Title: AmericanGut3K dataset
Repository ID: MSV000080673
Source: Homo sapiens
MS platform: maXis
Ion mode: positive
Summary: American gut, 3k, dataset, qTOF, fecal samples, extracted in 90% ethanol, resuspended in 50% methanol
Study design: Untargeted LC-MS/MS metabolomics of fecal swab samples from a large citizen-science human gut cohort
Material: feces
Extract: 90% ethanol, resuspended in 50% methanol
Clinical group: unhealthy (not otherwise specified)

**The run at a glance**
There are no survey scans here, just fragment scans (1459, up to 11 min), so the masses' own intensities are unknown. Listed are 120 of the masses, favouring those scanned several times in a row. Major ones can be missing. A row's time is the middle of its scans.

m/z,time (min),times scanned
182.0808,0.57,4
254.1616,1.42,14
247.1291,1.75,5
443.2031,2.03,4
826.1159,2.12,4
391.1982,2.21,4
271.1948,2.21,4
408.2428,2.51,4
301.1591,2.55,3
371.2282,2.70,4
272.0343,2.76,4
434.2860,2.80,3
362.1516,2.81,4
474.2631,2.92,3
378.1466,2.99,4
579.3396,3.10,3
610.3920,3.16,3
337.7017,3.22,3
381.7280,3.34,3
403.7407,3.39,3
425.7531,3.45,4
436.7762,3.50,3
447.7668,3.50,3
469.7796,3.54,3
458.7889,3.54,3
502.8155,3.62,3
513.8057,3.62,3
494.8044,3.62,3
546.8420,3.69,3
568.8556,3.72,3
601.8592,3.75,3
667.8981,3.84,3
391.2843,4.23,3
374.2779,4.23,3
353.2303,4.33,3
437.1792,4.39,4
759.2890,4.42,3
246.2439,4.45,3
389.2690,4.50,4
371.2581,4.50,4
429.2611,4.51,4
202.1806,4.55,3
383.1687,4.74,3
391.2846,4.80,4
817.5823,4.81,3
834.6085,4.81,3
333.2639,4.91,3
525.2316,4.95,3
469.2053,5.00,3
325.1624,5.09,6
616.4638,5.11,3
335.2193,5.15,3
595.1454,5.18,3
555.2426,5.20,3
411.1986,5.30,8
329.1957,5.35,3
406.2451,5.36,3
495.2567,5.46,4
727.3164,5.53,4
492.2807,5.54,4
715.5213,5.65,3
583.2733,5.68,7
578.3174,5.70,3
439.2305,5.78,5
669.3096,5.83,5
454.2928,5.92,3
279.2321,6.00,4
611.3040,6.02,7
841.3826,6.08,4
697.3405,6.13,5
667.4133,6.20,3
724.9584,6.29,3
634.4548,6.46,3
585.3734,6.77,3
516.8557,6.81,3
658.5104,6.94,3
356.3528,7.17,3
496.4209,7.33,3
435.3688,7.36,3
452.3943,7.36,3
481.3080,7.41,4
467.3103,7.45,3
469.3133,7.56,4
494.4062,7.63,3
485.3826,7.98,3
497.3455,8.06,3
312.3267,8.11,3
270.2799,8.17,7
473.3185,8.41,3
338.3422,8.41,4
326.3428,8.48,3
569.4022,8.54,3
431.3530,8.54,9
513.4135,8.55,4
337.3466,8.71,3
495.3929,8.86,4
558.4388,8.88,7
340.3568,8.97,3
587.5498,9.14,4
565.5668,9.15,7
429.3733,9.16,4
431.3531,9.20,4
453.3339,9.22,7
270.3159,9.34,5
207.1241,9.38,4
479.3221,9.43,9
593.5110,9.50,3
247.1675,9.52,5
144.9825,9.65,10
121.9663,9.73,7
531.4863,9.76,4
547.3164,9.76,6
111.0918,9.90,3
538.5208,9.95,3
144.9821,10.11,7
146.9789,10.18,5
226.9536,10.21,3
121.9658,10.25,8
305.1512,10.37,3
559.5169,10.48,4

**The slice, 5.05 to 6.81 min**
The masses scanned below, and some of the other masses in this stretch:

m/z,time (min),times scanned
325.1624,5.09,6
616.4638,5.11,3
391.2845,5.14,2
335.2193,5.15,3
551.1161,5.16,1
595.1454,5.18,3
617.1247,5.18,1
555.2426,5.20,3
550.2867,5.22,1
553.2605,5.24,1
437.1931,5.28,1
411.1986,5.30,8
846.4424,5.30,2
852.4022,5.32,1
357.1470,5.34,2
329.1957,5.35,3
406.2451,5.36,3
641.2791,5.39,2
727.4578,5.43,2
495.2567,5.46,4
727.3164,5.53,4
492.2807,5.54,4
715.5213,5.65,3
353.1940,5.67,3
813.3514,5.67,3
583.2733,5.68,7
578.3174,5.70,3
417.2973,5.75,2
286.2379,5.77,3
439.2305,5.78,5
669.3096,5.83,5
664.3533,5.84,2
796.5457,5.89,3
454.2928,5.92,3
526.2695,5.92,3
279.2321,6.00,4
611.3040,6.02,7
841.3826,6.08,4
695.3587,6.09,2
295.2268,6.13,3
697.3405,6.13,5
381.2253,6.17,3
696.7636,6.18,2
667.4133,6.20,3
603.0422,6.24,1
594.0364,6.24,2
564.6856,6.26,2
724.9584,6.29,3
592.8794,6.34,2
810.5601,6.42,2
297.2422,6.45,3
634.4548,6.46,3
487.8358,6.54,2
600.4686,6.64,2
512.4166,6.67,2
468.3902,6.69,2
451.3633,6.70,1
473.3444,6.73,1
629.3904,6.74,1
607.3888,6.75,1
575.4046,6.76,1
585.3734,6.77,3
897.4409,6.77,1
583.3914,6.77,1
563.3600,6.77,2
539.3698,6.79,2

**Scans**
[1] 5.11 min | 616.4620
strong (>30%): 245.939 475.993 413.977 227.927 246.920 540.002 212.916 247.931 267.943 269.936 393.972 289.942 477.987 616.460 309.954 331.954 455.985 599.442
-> Tentative composition C30H66NO11+. A better scan would help confirm this. Some main peaks are unassigned, so the spectrum may be mixed.

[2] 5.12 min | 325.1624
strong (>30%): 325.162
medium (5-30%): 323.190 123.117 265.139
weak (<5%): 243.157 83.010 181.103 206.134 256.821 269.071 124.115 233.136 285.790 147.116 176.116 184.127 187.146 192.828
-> Tentative composition C15H26NaO6+.

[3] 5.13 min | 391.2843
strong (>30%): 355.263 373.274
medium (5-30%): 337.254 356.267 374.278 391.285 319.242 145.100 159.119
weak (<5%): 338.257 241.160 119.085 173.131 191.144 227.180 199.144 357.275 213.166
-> Tentatively 12-Ketolithocholic acid, CC(CCC(=O)O)C1CCC2C3CCC4CC(O)CCC4(C)C3CC(=O)C12C (C24H38O4, [M+H]+). Class: Steroids and steroid derivatives.
Possible structures for C24H38O4 [M+H]+ (probability): 12-Ketolithocholic acid, CC(CCC(=O)O)C1CCC2C3CCC4CC(O)CCC4(C)C3CC(=O)C12C 0.57; CC(CCC(=O)O)C1CCC2C3CCC4CCCCC4(C)C3C(=O)C(O)C12C 0.07; 3beta-Hydroxy-11-oxo-5beta-cholan-24-oic Acid, CC(CCC(=O)O)C1CCC2C3CCC4CC(O)CCC4(C)C3C(=O)CC12C 0.04; 3a,7k-chenodeoxy-cholic-acid, CC(CCC(=O)O)C1CCC2C3C(=O)CC4CC(O)CCC4(C)C3CCC12C 0.04; 7beta-Hydroxy-12-oxo-5beta-cholan-24-oic Acid, CC(CCC(=O)O)C1CCC2C3C(O)CC4CCCCC4(C)C3CC(=O)C12C 0.04; none of these 0.24
Peak formulas, by exact mass: 119.085: C9H11+; 145.100: C11H13+; 191.144: C13H19O+; 227.180: C17H23+ loss of C7H16O4; 319.242: C24H31+; 337.254: C24H33O+ loss of 3 H2O; 355.263: C24H35O2+ loss of 2 H2O; 373.274: C24H37O3+ loss of H2O; 391.285: precursor

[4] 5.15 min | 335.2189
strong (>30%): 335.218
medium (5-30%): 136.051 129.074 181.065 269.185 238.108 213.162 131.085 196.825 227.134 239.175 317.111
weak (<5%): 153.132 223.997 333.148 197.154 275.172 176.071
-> Tentative composition C18H32NaO4+. A better scan would help confirm this.

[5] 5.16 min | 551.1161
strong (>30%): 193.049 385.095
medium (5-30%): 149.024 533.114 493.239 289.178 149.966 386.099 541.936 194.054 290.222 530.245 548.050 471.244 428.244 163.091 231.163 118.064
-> Tentative composition C28H23O12+. A better scan would help confirm this.
Possible structures for C28H22O12 [M+H]+ (probability): O=C(O)c1ccc(C(=O)OCCOC(=O)c2ccc(C(=O)OCCOC(=O)c3ccc(C(=O)O)cc3)cc2)cc1 0.19; none of these 0.81
Peak formulas, by exact mass: 149.024: C8H5O3+; 193.049: C10H9O4+; 385.095: C20H17O8+ loss of C8H6O4

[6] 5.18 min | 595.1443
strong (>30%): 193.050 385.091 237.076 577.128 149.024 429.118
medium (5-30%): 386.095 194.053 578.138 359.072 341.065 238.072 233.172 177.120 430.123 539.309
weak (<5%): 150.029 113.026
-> Tentatively O=C(O)c1ccc(C(=O)OCCOC(=O)c2ccc(C(=O)OCCOC(=O)c3ccc(C(=O)OCCO)cc3)cc2)cc1 (C30H26O13, [M+H]+).
Possible structures for C30H26O13 [M+H]+ (probability): O=C(O)c1ccc(C(=O)OCCOC(=O)c2ccc(C(=O)OCCOC(=O)c3ccc(C(=O)OCCO)cc3)cc2)cc1 0.59; none of these 0.41
Peak formulas, by exact mass: 149.024: C8H5O3+; 193.050: C10H9O4+; 237.076: C12H13O5+; 341.065: C18H13O7+; 385.091: C20H17O8+; 429.118: C22H21O9+ loss of C8H6O4

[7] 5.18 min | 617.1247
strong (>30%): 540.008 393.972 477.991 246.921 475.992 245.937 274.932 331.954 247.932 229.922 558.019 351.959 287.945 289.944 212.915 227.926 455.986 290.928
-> Comes out with scan 6, and the two masses fit one molecule, C30H26O13, as [M+H]+ there and [M+Na]+ here. Without that clue: Likely inorganic or metal-containing ion. A better scan would help confirm this.

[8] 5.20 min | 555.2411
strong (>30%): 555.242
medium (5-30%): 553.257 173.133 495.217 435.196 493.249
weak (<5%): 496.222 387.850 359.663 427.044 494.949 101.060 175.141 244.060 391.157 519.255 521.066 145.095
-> Tentative composition C25H40NaO12+.

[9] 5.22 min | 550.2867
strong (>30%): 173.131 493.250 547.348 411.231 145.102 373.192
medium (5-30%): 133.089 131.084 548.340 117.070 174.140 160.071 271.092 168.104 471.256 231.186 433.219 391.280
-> Tentative composition C25H44NO12+. A better scan would help confirm this.

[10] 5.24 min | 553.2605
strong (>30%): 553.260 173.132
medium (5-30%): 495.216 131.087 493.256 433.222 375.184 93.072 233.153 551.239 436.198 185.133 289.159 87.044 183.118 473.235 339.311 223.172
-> Tentative composition C26H42NaO11+. A better scan would help confirm this.

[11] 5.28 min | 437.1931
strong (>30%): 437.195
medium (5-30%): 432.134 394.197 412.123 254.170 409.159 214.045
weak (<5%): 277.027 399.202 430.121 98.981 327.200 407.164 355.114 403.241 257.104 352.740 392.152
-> Tentative composition C24H30NaO6+. A better scan would help confirm this.

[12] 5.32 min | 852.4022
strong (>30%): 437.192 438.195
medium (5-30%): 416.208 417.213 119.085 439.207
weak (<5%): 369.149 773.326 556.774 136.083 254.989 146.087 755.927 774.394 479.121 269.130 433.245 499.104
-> Tentative composition C48H60NaO12+. The selected precursor is its M+1 isotope peak.

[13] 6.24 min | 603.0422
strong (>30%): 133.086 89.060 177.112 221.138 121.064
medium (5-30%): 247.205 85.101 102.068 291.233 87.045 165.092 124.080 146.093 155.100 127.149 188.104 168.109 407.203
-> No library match. No formula scored well. Small ions: 127.149 C9H19+, 89.060 C4H9O2+, 87.045 C4H7O2+, 85.101 C6H13+. Often a marker: 89.060 (polyethylene glycol unit); isomers are possible.

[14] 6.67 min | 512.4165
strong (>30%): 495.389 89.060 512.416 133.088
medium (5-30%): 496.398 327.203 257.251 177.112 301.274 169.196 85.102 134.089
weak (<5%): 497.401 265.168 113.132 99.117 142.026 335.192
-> [M+NH4]+ of C26H54O8; a weak lead is Dodecylheptaglycol, CCCCCCCCCCCCOCCOCCOCCOCCOCCOCCOCCO or something close to it. Class: Organooxygen compounds.
Peak formulas, by exact mass: 85.102: C6H13+; 89.060: C4H9O2+; 99.117: C7H15+; 113.132: C8H17+; 169.196: C12H25+; 327.203: C14H31O8+ loss of C12H27N; 495.389: C26H55O8+ loss of NH3; 512.416: precursor

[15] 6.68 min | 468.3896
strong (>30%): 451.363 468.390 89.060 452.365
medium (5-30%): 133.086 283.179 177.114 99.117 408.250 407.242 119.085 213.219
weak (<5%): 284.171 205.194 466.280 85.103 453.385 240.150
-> Tentative composition C24H54NO7+. A better scan would help confirm this.
Peak formulas, by exact mass: 99.117: C7H15+; 119.085: C9H11+; 284.171: C11H26NO7+ loss of C13H28; 451.363: C24H51O7+ loss of NH3; 468.390: precursor

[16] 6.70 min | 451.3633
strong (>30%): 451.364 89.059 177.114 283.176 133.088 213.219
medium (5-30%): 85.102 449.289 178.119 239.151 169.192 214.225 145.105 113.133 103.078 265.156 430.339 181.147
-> Likely formula C24H50O7 ([M+H]+, ion C24H51O7+).

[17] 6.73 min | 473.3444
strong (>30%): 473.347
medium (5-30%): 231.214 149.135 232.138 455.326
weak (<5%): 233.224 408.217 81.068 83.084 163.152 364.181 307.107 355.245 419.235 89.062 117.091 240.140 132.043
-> Elutes with scan 16, and together they fit one molecule, C24H50O7, as [M+H]+ there and [M+Na]+ here. The ion is then C24H50NaO7+.

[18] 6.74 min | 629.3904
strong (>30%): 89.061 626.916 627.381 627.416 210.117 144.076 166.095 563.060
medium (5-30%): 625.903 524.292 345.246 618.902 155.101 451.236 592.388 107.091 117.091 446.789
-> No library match. No formula scored well. Small ions: 144.076 C5H10N3O2+.

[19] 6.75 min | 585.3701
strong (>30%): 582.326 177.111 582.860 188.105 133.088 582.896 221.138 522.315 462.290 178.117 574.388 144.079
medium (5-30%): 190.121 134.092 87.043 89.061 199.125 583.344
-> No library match. No formula scored well. Small ions: 89.061 C4H9O2+. Often a marker: 89.061 (polyethylene glycol unit); isomers are possible.

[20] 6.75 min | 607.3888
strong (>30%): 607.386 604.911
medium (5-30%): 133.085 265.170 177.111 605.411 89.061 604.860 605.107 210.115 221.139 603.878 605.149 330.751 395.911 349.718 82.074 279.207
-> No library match. No formula scored well. Small ions: 89.061 C4H9O2+. Often a marker: 89.061 (polyethylene glycol unit); isomers are possible.

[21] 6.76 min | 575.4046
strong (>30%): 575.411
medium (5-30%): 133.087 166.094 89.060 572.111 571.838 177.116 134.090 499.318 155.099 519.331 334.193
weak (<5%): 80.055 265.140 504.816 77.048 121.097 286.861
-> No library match. No formula scored well. Small ions: 121.097 C4H13N2O2+, 89.060 C4H9O2+. Often a marker: 89.060 (polyethylene glycol unit); isomers are possible.

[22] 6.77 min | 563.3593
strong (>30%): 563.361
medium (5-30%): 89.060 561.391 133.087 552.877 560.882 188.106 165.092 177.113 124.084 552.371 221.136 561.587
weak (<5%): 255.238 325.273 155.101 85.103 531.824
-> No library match. No formula scored well. Small ions: 165.092 C10H13O2+, 89.060 C4H9O2+. Often a marker: 89.060 (polyethylene glycol unit); isomers are possible.

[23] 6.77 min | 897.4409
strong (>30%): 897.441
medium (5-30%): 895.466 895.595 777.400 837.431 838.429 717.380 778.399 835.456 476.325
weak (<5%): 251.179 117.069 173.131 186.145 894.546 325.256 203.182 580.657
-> Tentative composition C43H70NaO18+. A better scan would help confirm this.

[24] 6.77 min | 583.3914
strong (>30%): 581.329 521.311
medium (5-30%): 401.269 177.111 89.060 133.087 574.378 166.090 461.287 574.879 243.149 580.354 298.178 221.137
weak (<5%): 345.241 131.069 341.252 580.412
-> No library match. No formula scored well. Small ions: 89.060 C4H9O2+.

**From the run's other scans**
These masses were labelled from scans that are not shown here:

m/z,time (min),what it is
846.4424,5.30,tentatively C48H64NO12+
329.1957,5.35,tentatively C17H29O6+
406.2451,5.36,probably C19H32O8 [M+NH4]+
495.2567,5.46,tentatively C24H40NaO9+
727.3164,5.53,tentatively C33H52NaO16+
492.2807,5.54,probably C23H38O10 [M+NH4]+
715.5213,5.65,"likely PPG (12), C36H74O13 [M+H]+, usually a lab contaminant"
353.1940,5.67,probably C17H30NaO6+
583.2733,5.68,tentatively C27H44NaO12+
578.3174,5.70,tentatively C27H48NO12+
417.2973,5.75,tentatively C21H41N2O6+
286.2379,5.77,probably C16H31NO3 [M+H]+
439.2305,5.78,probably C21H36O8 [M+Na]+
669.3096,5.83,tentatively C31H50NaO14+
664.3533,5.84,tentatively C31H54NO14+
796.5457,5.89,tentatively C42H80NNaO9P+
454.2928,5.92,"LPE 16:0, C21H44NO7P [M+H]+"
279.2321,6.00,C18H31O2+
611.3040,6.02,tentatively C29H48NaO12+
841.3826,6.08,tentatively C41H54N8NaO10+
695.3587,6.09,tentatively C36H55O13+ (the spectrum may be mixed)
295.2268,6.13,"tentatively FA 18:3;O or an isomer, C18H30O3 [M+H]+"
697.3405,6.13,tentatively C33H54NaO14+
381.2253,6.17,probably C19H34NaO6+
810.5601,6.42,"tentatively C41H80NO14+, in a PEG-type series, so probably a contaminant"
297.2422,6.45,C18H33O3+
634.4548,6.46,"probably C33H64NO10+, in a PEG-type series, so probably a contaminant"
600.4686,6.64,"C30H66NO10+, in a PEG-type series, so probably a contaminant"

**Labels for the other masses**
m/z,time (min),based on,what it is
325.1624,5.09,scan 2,tentatively C15H26NaO6+
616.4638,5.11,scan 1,tentatively C30H66NO11+ (the spectrum may be mixed)
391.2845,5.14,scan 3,"tentatively 12-Ketolithocholic acid, C24H38O4 [M+H]+"
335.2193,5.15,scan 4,tentatively C18H32NaO4+
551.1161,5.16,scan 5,tentatively C28H23O12+
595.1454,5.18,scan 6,"tentatively O=C(O)c1ccc(C(=O)OCCOC(=O)c2ccc(C(=O)OCCOC(=O)c3ccc(C(=O)OCCO)cc3)cc2)cc1, C30H26O13 [M+H]+, usually a lab contaminant"
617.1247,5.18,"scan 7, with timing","probably [M+Na]+ of the molecule that gives 595.1454 (C30H26O13), usually a lab contaminant"
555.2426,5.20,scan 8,tentatively C25H40NaO12+
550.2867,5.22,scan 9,tentatively C25H44NO12+
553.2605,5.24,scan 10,tentatively C26H42NaO11+
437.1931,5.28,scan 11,tentatively C24H30NaO6+
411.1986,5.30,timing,probably [M+Na]+ of the molecule that gives 406.2451 (C19H32O8)
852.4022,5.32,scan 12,perhaps an isotope peak of C48H60NaO12+
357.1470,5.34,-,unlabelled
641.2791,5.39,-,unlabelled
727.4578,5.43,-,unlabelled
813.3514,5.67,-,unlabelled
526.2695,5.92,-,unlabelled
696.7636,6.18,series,"probably an ethoxylated polymer, one of a series 44.026 Da apart in neutral mass"
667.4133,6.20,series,"probably an ethoxylated polymer, one of a series 44.026 Da apart in neutral mass"
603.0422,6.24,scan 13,unlabelled
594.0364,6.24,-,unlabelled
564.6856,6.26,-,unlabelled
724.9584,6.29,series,"probably an ethoxylated polymer, one of a series 44.026 Da apart in neutral mass"
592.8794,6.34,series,"probably an ethoxylated polymer, one of a series 44.026 Da apart in neutral mass"
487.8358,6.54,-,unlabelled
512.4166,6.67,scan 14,"tentatively Dodecylheptaglycol or an isomer, C26H54O8 [M+NH4]+, usually a lab contaminant"
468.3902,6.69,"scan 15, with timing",probably [M+NH4]+ of the molecule that gives 451.3633 (C24H50O7)
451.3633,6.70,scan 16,probably C24H50O7 [M+H]+
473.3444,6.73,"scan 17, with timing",probably [M+Na]+ of the molecule that gives 451.3633 (C24H50O7)
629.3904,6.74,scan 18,unlabelled
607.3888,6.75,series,"probably an ethoxylated polymer, one of a series 44.026 Da apart in neutral mass"
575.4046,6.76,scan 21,unlabelled
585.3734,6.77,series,"probably an ethoxylated polymer, one of a series 44.026 Da apart in neutral mass"
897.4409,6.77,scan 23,tentatively C43H70NaO18+
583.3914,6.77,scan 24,unlabelled
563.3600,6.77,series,"probably an ethoxylated polymer, one of a series 44.026 Da apart in neutral mass"
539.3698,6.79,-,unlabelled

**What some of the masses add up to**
- At 5.18 min, 2 masses probably come from one molecule, tentatively O=C(O)c1ccc(C(=O)OCCOC(=O)c2ccc(C(=O)OCCOC(=O)c3ccc(C(=O)OCCO)cc3)cc2)cc1 (C30H26O13), usually a lab contaminant: 595.1454 [M+H]+ and 617.1247 [M+Na]+.
- At 5.36 min, 2 masses probably come from one molecule, C19H32O8: 406.2451 [M+NH4]+ and 411.1986 [M+Na]+.
- At 6.70 min, 3 masses probably come from one molecule, C24H50O7: 451.3633 [M+H]+, 473.3444 [M+Na]+ and 468.3902 [M+NH4]+.